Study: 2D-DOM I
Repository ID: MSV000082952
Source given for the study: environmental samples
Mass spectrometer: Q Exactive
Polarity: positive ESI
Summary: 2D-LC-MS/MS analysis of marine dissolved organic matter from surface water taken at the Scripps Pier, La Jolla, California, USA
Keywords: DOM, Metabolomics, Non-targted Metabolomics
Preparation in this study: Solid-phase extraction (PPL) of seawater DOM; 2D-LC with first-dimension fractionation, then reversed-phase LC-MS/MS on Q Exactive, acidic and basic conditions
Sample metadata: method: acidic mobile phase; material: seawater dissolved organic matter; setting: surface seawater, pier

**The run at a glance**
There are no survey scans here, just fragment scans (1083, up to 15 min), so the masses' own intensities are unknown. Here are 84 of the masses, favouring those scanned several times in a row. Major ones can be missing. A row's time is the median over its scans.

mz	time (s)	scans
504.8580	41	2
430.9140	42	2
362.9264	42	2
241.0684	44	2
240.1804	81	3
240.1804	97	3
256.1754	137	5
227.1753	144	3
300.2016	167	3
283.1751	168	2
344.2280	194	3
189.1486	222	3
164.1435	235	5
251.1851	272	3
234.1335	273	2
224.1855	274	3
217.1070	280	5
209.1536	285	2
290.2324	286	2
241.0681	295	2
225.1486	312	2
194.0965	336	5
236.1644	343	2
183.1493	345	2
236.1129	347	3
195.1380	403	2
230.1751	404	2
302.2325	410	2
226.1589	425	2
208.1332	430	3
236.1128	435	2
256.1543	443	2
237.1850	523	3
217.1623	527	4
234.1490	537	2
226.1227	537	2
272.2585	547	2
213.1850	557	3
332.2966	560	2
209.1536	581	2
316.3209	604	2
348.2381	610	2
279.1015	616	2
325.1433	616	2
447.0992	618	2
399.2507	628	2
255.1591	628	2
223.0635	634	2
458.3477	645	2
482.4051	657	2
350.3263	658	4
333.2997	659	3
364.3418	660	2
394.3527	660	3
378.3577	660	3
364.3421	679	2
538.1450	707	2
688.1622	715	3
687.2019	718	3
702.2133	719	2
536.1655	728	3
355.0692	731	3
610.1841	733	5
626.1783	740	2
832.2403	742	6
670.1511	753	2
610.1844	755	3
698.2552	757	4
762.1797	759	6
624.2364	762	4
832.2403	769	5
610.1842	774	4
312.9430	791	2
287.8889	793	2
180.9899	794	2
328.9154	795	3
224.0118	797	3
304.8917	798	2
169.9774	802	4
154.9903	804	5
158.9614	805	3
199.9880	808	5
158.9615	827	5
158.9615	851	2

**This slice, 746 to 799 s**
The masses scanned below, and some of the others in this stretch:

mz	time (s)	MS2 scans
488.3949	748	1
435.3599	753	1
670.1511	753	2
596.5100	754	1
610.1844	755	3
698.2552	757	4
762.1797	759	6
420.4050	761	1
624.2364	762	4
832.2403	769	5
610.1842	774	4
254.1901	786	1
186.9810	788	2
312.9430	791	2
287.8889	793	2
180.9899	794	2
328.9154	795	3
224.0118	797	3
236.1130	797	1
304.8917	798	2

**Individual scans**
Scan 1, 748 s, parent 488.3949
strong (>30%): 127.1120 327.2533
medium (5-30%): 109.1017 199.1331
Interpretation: Tentative composition C27H54NO6+.
Peaks: 109.1017 C8H13+; 127.1120 C8H15O+; 199.1331 C11H19O3+; 327.2533 C19H35O4+

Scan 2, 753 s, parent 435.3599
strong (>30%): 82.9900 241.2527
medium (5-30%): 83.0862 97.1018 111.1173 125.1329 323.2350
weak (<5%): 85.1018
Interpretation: C24H52O4P+; most likely C24H51O4P as [M+H]+. No structure assigned.
Peaks: 82.9900 H4O3P+; 83.0862 C6H11+; 85.1018 C6H13+; 97.1018 C7H13+; 111.1173 C8H15+; 125.1329 C9H17+; 241.2527 C16H33O+; 323.2350 C16H36O4P+

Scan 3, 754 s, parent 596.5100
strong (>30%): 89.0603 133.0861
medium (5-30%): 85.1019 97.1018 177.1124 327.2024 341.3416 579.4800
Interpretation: Tentatively CCCCCCCCCCCCCCCCCCOCCOCCOCCOCCOCCOCCOCCO or a related isomer (C32H66O8, [M+NH4]+). Class: Organooxygen compounds.
Peaks: 85.1019 C6H13+; 97.1018 C7H13+; 327.2024 C14H31O8+

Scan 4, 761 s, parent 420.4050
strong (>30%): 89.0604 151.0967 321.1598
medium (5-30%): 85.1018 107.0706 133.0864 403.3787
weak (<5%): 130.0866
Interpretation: Tentatively 2-[2-(2-octadecoxyethoxy)ethoxy]ethanol, CCCCCCCCCCCCCCCCCCOCCOCCOCCO or a related isomer (C24H50O4, [M+NH4]+). Class: Organooxygen compounds.
Peaks: 85.1018 C6H13+; 107.0706 C4H11O3+; 151.0967 C6H15O4+; 403.3787 C24H51O4+ (NH3 lost)

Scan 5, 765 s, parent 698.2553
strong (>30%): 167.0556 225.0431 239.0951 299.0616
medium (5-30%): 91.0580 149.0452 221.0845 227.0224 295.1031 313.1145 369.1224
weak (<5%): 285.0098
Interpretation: Reads as siloxane background ion.

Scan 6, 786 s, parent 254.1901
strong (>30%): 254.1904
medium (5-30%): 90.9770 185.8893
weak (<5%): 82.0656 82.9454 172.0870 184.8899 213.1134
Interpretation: By mass alone: 82.0656 C5H8N+.

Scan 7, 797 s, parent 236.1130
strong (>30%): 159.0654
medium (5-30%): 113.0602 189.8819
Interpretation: [M+NH4]+ of C9H14O6; probably triacetin, CC(=O)OCC(COC(C)=O)OC(C)=O or a near isomer.
Possible structures for C9H14O6 [M+NH4]+ (probability): triacetin, CC(=O)OCC(COC(C)=O)OC(C)=O (0.45); not listed (0.55)
Peaks: 113.0602 C6H9O2+; 159.0654 C7H11O4+ (C2H7NO2 lost)

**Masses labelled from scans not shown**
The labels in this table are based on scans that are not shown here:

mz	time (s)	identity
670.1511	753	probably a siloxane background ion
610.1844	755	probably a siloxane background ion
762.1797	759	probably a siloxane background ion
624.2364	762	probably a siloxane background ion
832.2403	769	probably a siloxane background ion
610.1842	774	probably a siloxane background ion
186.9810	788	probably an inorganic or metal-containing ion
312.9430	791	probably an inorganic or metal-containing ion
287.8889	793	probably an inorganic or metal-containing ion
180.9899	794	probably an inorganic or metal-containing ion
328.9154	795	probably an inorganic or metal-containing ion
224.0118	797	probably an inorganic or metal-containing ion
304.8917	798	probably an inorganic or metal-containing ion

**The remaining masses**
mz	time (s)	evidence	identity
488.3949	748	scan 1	tentatively C27H54NO6+
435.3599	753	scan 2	probably C24H51O4P [M+H]+
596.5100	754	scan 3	tentatively CCCCCCCCCCCCCCCCCCOCCOCCOCCOCCOCCOCCOCCO or an isomer, C32H66O8 [M+NH4]+, usually a lab contaminant
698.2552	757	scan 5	probably a siloxane background ion
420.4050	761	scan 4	tentatively 2-[2-(2-octadecoxyethoxy)ethoxy]ethanol or an isomer, C24H50O4 [M+NH4]+, usually a lab contaminant
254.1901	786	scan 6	unassigned
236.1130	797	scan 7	likely triacetin or an isomer, C9H14O6 [M+NH4]+